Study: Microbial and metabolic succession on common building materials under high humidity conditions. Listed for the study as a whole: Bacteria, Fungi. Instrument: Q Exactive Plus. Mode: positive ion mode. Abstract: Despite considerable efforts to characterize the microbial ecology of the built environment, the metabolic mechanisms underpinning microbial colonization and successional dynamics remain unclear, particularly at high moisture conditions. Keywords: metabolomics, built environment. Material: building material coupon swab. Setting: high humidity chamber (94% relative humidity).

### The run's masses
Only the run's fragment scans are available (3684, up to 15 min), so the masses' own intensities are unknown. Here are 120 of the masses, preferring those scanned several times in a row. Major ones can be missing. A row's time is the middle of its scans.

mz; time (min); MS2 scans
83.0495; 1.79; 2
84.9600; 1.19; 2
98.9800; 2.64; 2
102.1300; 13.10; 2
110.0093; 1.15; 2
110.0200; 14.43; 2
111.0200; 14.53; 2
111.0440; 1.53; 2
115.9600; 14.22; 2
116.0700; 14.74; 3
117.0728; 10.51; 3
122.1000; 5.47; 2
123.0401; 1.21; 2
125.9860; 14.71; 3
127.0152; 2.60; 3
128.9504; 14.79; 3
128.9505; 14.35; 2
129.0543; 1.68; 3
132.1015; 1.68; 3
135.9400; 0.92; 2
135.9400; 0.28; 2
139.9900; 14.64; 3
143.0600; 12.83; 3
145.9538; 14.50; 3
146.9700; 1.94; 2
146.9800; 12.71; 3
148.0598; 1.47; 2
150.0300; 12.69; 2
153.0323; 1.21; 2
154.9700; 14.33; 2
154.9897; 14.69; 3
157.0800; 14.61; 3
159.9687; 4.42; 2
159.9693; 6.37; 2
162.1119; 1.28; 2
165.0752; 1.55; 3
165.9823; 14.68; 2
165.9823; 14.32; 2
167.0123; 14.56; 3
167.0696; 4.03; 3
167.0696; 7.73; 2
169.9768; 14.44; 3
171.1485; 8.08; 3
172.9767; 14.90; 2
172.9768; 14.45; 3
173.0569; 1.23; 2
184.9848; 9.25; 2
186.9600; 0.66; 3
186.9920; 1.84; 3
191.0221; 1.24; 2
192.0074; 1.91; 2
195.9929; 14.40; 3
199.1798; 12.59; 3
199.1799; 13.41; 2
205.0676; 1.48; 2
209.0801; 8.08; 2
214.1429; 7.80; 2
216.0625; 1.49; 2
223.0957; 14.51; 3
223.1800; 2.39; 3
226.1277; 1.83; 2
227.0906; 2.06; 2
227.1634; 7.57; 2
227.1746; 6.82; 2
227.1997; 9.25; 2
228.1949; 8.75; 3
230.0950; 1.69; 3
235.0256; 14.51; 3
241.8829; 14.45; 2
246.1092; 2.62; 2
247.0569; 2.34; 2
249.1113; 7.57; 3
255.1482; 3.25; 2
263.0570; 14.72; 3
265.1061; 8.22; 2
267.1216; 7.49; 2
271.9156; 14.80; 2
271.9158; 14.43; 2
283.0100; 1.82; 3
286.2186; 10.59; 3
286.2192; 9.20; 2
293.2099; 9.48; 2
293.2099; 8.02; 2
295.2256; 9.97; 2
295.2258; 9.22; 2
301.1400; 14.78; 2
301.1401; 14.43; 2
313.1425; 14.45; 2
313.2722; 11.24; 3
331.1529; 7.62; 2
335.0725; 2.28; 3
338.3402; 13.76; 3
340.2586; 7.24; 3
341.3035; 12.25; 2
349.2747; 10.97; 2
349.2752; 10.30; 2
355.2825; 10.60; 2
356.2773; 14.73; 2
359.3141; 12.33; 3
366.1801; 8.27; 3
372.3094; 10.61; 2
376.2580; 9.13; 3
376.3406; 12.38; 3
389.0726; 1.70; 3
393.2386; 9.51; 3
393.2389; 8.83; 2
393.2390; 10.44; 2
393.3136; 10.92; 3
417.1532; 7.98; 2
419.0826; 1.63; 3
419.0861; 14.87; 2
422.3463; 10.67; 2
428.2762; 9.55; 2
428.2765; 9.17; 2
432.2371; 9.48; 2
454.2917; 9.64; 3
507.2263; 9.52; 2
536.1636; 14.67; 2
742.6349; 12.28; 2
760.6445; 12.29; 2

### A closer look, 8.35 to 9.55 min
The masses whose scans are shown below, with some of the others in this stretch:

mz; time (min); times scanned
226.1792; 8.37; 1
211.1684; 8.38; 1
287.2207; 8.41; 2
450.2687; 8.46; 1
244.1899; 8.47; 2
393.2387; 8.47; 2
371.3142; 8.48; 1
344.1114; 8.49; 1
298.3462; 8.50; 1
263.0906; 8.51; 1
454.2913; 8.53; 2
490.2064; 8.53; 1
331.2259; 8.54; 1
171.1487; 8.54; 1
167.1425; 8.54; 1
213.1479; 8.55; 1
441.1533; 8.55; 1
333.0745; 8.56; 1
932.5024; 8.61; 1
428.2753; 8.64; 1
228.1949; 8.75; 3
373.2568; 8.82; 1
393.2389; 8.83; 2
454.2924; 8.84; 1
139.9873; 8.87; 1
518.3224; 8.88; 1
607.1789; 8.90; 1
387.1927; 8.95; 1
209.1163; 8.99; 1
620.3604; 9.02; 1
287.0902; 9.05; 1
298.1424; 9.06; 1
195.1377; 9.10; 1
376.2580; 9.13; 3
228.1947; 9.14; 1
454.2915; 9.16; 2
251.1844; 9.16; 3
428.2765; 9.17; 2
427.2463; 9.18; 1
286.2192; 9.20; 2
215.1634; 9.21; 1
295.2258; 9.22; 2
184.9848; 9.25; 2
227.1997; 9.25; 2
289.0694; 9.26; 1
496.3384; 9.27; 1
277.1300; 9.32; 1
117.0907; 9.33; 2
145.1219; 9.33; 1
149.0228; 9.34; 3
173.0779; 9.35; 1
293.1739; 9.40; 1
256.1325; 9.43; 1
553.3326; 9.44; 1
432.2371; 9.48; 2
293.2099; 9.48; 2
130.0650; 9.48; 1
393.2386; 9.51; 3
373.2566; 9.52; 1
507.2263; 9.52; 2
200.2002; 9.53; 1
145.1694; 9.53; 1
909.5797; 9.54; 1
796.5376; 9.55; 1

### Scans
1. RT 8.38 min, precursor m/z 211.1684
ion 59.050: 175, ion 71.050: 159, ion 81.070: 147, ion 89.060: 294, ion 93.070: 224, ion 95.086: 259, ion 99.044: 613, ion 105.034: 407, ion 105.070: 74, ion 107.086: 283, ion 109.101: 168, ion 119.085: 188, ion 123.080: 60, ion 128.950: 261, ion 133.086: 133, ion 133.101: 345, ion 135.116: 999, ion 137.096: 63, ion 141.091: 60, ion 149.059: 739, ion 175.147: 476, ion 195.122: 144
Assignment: C13H23O2+; most likely C13H22O2 as [M+H]+. No structure assigned.
Annotated peaks:
  175.147 C13H19+ (loss of 2 H2O)
  141.091 C8H13O2+ (loss of C5H10)
  137.096 C9H13O+ (loss of C4H10O)
  135.116 C10H15+ (loss of C3H8O2)
  133.101 C10H13+
  123.080 C8H11O+ (loss of C5H12O)
  109.101 C8H13+
  107.086 C8H11+
  105.070 C8H9+
  99.044 C5H7O2+
  95.086 C7H11+
  93.070 C7H9+
  81.070 C6H9+
  71.050 C4H7O+
  59.050 C3H7O+

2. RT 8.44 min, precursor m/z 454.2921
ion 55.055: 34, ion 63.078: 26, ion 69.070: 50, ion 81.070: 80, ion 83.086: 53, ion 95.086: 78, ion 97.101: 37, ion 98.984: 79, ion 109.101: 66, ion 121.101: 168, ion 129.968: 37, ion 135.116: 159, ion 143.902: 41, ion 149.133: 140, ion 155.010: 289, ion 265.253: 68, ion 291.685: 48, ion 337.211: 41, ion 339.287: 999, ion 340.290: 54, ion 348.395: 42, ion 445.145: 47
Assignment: Ion formula C21H45NO7P+; adduct and structure open.

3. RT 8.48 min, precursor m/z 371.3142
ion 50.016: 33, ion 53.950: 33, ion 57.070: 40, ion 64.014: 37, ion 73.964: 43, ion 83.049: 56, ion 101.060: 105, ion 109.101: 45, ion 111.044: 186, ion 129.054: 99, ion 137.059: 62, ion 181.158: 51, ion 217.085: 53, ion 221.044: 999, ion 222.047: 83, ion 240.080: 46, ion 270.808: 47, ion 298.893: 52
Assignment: C22H43O4+; most likely C22H42O4 as [M+H]+. No structure assigned. Some main peaks are unassigned, so the spectrum may be mixed.

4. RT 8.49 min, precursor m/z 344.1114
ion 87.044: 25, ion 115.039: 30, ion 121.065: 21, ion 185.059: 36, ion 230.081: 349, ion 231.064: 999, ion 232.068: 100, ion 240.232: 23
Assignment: C18H18NO6+; most likely C18H17NO6 as [M+H]+. No structure assigned.
Structure candidates for C18H17NO6 [M+H]+, most likely first:
  52% Pestalamide A, CC(CC(=O)NC(=O)c1coc(Cc2ccccc2)cc1=O)C(=O)O
  3% CC(CC(=O)O)C(=O)NC(=O)c1coc(Cc2ccccc2)cc1=O (in silico)
  45% something else
Annotated peaks:
  231.064 C13H11O4+
  230.081 C13H12NO3+

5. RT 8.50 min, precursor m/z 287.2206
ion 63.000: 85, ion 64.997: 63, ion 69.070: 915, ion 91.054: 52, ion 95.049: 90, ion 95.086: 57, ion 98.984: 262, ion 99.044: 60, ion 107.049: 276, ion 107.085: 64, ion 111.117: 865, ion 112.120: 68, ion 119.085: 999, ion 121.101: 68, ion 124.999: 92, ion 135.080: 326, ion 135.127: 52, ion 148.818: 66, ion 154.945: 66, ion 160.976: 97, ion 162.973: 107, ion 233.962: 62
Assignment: Likely 2,2,4-Trimethyl-1,3-pentadienol diisobutyrate, CC(C)C(=O)OCC(C)(C)C(OC(=O)C(C)C)C(C)C (C16H30O4, [M+H]+).
Structure candidates for C16H30O4 [M+H]+, most likely first:
  79% 2,2,4-Trimethyl-1,3-pentadienol diisobutyrate, CC(C)C(=O)OCC(C)(C)C(OC(=O)C(C)C)C(C)C
  21% something else
Annotated peaks:
  135.080 C9H11O+
  121.101 C9H13+
  119.085 C9H11+
  111.117 C8H15+
  107.085 C8H11+
  107.049 C7H7O+
  99.044 C5H7O2+
  95.049 C6H7O+
  91.054 C7H7+
  69.070 C5H9+

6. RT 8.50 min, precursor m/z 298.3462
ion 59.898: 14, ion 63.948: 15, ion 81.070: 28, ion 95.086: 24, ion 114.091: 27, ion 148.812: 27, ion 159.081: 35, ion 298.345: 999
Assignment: Tentative composition C20H44N+.

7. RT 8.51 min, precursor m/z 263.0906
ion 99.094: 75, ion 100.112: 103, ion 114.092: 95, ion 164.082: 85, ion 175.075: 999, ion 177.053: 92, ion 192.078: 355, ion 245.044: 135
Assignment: C14H15O5+; most likely C14H14O5 as [M+H]+. No structure assigned.
Structure candidates for C14H14O5 [M+H]+, most likely first:
  36% 6,8-dimethoxy-3-(2-oxopropyl)isochromen-1-one, COc1cc(OC)c2c(=O)oc(CC(C)=O)cc2c1
  6% 1-acetyl-1-hydroxy-6,8-dimethoxynaphthalen-2-one, COc1cc2c(c(OC)c1)C(O)(C(C)=O)C(=O)C=C2
  58% something else
Annotated peaks:
  192.078 C11H12O3+•
  177.053 C10H9O3+ (loss of C4H6O2)
  175.075 C11H11O2+ (loss of C3H4O3)

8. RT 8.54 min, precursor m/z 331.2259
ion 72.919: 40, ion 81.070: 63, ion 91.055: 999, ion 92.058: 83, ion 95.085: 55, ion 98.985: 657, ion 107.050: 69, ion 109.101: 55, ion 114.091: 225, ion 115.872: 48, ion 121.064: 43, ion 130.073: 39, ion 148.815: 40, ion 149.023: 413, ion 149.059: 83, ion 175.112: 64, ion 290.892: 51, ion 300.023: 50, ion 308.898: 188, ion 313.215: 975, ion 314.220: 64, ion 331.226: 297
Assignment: Ion formula C21H31O3+; adduct and structure open.
Annotated peaks:
  331.226 C21H31O3+ precursor
  313.215 C21H29O2+ (loss of H2O)
  175.112 C12H15O+
  149.059 C9H9O2+
  149.023 C8H5O3+
  121.064 C8H9O+
  109.101 C8H13+
  107.050 C7H7O+
  95.085 C7H11+
  91.055 C7H7+
  81.070 C6H9+

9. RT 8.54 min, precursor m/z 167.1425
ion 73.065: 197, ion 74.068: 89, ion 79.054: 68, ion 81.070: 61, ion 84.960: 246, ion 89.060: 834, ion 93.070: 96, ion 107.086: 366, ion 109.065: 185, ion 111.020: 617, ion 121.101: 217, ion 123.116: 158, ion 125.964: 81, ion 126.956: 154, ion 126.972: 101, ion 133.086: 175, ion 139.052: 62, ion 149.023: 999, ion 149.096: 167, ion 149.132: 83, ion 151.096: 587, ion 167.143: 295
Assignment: Ion formula C11H19O+; adduct and structure open. This ion alone may not settle the call. Some main peaks are unassigned, so the spectrum may be mixed.

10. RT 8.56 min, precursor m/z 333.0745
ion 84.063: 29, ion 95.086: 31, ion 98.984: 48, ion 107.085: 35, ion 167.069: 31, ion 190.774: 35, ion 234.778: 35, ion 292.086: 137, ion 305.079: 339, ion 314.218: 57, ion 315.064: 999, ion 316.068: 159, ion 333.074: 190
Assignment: Tentative composition C20H13O5+. May be an in-source fragment.
Annotated peaks:
  333.074 C20H13O5+ precursor
  315.064 C20H11O4+ (loss of H2O)

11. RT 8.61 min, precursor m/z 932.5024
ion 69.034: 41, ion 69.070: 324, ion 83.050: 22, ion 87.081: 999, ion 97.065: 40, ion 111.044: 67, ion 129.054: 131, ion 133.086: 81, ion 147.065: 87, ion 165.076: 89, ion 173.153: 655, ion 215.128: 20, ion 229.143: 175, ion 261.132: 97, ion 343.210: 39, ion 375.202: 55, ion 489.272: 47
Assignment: C42H78NO21+; most likely C42H74O21 as [M+NH4]+. No structure assigned.
Annotated peaks:
  375.202 C18H31O8+
  261.132 C12H21O6+
  229.143 C12H21O4+
  173.153 C10H21O2+
  165.076 C6H13O5+
  147.065 C6H11O4+
  133.086 C6H13O3+
  129.054 C6H9O3+
  111.044 C6H7O2+
  87.081 C5H11O+
  69.070 C5H9+
  69.034 C4H5O+

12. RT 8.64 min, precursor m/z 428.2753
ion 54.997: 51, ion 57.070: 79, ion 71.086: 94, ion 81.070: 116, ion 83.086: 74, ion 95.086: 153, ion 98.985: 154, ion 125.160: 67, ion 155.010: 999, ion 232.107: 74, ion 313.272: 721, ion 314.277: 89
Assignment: A weak lead: LPA 16:0, C19H39O7P, [M+NH4]+.
Annotated peaks:
  155.010 C3H8O5P+
  98.985 H4O4P+
  95.086 C7H11+
  83.086 C6H11+
  81.070 C6H9+
  71.086 C5H11+
  57.070 C4H9+

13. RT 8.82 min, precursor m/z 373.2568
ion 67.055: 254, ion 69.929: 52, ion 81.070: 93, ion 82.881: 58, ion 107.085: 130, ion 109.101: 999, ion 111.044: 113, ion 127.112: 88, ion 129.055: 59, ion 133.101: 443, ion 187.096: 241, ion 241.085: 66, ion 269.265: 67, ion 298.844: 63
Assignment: Ion formula C20H37O6+; adduct and structure open.
Structure candidates, most likely first:
  9% verbalactone, CCCCCC1CC(O)CC(=O)OC(CCCCC)CC(O)CC(=O)O1 as [M+H]+
  4% 4-Hydroxy-10-methyl-2-oxecanone, CC1CCCCCC(O)CC(=O)O1 as [2M+H]+
  4% 4-hydroxy-6-(3-methylbutyl)oxan-2-one, CC(C)CCC1CC(O)CC(=O)O1 as [2M+H]+
  3% 4-hydroxy-6-pentyloxan-2-one, CCCCCC1CC(O)CC(=O)O1 as [2M+H]+
  80% something else
Annotated peaks:
  187.096 C9H15O4+
  133.101 C10H13+
  129.055 C6H9O3+
  127.112 C8H15O+
  111.044 C6H7O2+
  109.101 C8H13+
  107.085 C8H11+
  81.070 C6H9+
  67.055 C5H7+

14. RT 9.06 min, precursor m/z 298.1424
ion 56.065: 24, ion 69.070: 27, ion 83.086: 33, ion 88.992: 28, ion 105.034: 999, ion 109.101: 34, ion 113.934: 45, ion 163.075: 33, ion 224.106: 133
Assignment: Likely Ethyl 2-benzamido-3-phenylpropanoate, CCOC(=O)C(Cc1ccccc1)NC(=O)c1ccccc1 (C18H19NO3, [M+H]+).
Structure candidates for C18H19NO3 [M+H]+, most likely first:
  77% Ethyl 2-benzamido-3-phenylpropanoate, CCOC(=O)C(Cc1ccccc1)NC(=O)c1ccccc1
  23% something else
Annotated peaks:
  224.106 C15H14NO+ (piece *C(Cc1ccccc1)NC(=O)c1ccccc1)
  105.034 C7H5O+ benzoyl

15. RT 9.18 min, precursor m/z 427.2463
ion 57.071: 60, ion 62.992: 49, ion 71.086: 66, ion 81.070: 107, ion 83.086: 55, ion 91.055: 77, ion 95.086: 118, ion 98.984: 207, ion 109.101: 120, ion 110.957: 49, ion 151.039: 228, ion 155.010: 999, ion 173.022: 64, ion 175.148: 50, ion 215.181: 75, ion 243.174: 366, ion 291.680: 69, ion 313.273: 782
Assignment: Ion formula C26H35O5+; adduct and structure open. A better scan would help confirm this. Some main peaks are unassigned, so the spectrum may be mixed.

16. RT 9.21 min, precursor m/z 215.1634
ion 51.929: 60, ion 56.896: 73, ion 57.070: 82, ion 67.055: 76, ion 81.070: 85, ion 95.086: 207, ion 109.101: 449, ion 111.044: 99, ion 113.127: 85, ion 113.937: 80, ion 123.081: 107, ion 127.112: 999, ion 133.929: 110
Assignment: C12H23O3+; most likely C12H22O3 as [M+H]+. No structure assigned.
Structure candidates for C12H22O3 [M+H]+, most likely first:
  13% CCCCCCCC(=O)OCC=CCO (in silico)
  7% 5-oxododecanoic Acid, CCCCCCCC(=O)CCCC(=O)O
  3% (2,4,4-trimethyloxolan-2-yl)methyl 2-methylpropanoate, CC(C)C(=O)OCC1(C)CC(C)(C)CO1
  77% something else
Annotated peaks:
  127.112 C8H15O+ (loss of C4H8O2)
  111.044 C6H7O2+
  109.101 C8H13+
  95.086 C7H11+
  81.070 C6H9+
  67.055 C5H7+
  57.070 C4H9+

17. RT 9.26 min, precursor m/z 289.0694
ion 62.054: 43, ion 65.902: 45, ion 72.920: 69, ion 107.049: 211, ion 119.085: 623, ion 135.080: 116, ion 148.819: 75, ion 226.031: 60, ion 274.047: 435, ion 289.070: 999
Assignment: C15H13O6+; most likely C15H12O6 as [M+H]+. No structure assigned.

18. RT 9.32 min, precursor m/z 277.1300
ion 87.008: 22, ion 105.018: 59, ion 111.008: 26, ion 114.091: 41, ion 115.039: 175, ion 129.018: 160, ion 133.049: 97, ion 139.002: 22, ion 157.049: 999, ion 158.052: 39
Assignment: Low-mass fragments fit 115.039 C5H7O3+, 105.018 C3H5O4+. Tentative formulas, best first: C11H22N2O4P+ 0.08. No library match.

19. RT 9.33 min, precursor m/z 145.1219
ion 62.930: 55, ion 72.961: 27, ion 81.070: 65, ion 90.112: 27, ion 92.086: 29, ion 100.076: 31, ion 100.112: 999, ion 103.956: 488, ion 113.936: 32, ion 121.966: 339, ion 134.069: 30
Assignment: C8H17O2+; most likely C8H16O2 as [M+H]+. No structure assigned. Some main peaks are unassigned, so the spectrum may be mixed.

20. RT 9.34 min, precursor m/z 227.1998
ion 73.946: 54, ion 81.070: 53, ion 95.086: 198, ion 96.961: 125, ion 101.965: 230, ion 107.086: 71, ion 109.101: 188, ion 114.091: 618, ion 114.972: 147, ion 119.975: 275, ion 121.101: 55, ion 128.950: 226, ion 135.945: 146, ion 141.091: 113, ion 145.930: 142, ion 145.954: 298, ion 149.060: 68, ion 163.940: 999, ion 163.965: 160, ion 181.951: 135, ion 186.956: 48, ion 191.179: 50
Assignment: Tentative composition C14H27O2+. Some main peaks are unassigned, so the spectrum may be mixed.

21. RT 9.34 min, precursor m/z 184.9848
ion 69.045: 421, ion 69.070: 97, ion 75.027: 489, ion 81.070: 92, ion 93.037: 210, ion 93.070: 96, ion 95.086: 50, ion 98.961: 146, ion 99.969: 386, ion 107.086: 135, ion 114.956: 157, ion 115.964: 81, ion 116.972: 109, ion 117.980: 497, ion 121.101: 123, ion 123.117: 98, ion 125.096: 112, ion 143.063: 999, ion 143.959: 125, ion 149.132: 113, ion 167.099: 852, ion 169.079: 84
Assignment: Formula: undetermined. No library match.

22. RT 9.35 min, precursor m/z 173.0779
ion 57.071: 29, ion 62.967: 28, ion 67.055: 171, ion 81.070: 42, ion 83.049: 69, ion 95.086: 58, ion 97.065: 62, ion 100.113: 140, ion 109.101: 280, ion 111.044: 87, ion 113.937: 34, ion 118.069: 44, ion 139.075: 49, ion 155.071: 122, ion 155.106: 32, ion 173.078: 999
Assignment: Tentative composition C6H14NaO4+. A better scan would help confirm this.

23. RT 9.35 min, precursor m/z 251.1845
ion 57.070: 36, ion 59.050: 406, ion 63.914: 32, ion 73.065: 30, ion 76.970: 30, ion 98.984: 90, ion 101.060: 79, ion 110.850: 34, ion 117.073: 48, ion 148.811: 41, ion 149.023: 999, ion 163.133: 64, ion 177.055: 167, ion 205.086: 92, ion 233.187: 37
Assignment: Tentative composition C12H27O5+. This spectrum alone may not be enough to confirm it. Some main peaks are unassigned, so the spectrum may be mixed.

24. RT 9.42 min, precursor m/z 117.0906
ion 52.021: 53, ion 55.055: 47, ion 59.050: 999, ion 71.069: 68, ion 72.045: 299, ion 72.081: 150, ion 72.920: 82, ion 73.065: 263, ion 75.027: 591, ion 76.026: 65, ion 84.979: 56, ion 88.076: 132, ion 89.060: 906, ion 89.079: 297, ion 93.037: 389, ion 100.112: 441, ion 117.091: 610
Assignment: Ion formula C6H13O2+; adduct and structure open. May be an in-source fragment.

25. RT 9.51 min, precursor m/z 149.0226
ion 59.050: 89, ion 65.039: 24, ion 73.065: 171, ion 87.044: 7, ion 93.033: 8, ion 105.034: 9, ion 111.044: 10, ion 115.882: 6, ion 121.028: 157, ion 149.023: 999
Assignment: Ion formula C8H5O3+; adduct and structure open.

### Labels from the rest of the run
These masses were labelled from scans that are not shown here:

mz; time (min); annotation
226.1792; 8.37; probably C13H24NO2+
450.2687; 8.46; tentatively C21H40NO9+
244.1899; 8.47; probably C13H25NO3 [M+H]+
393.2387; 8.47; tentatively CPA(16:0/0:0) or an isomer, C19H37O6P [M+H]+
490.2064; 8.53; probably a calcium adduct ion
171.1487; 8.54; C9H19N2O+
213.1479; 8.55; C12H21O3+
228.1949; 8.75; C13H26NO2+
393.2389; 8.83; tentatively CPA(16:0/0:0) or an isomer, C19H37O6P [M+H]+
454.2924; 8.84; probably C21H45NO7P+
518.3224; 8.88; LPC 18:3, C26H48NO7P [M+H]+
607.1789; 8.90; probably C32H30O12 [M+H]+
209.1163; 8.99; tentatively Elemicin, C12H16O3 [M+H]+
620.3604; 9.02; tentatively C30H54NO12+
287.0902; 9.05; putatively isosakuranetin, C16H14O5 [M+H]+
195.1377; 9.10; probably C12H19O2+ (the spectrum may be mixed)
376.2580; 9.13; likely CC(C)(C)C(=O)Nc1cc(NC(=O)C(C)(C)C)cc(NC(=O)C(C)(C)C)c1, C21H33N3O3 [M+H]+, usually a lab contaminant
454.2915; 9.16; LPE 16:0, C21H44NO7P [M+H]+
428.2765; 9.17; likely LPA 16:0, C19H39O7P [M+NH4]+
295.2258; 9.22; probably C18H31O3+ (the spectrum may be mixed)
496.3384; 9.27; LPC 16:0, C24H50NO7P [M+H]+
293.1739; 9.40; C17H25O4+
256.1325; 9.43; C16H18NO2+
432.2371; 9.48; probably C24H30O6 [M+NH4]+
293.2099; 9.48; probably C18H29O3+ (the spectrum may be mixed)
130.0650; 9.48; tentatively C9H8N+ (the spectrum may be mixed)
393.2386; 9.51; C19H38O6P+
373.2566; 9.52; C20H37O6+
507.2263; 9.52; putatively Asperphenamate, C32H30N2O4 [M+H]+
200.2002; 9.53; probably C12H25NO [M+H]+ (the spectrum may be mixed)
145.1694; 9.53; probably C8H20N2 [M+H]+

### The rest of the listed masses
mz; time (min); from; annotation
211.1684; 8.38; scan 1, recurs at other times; probably C13H22O2 [M+H]+ (perhaps background, or a peak's tail)
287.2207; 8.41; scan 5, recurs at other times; likely 2,2,4-Trimethyl-1,3-pentadienol diisobutyrate, C16H30O4 [M+H]+, usually a lab contaminant (perhaps background, or a peak's tail)
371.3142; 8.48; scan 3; probably C22H42O4 [M+H]+ (the spectrum may be mixed)
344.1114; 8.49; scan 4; probably C18H17NO6 [M+H]+
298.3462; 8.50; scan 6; tentatively C20H44N+
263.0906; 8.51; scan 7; probably C14H14O5 [M+H]+
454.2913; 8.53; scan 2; probably C21H45NO7P+
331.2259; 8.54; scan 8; C21H31O3+
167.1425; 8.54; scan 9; probably C11H19O+ (the spectrum may be mixed)
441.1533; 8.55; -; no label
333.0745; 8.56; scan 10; tentatively C20H13O5+
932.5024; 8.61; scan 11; probably C42H74O21 [M+NH4]+
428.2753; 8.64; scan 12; tentatively LPA 16:0, C19H39O7P [M+NH4]+
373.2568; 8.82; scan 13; C20H37O6+
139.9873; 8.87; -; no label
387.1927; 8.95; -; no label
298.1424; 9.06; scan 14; likely Ethyl 2-benzamido-3-phenylpropanoate, C18H19NO3 [M+H]+
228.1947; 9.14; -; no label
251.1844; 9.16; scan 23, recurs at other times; tentatively C12H27O5+ (the spectrum may be mixed) (perhaps background, or a peak's tail)
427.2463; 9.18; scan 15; probably C26H35O5+ (the spectrum may be mixed)
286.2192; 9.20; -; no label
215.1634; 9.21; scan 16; probably C12H22O3 [M+H]+
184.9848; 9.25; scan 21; no label
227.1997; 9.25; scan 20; tentatively C14H27O2+ (the spectrum may be mixed)
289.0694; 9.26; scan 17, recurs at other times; probably C15H12O6 [M+H]+ (perhaps background, or a peak's tail)
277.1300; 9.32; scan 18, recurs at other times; no label (perhaps background, or a peak's tail)
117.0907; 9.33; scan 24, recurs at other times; probably C6H13O2+ (perhaps background, or a peak's tail)
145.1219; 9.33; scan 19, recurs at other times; probably C8H16O2 [M+H]+ (the spectrum may be mixed) (perhaps background, or a peak's tail)
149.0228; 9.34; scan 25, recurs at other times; probably C8H5O3+ (perhaps background, or a peak's tail)
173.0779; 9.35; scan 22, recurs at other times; tentatively C6H14NaO4+ (perhaps background, or a peak's tail)
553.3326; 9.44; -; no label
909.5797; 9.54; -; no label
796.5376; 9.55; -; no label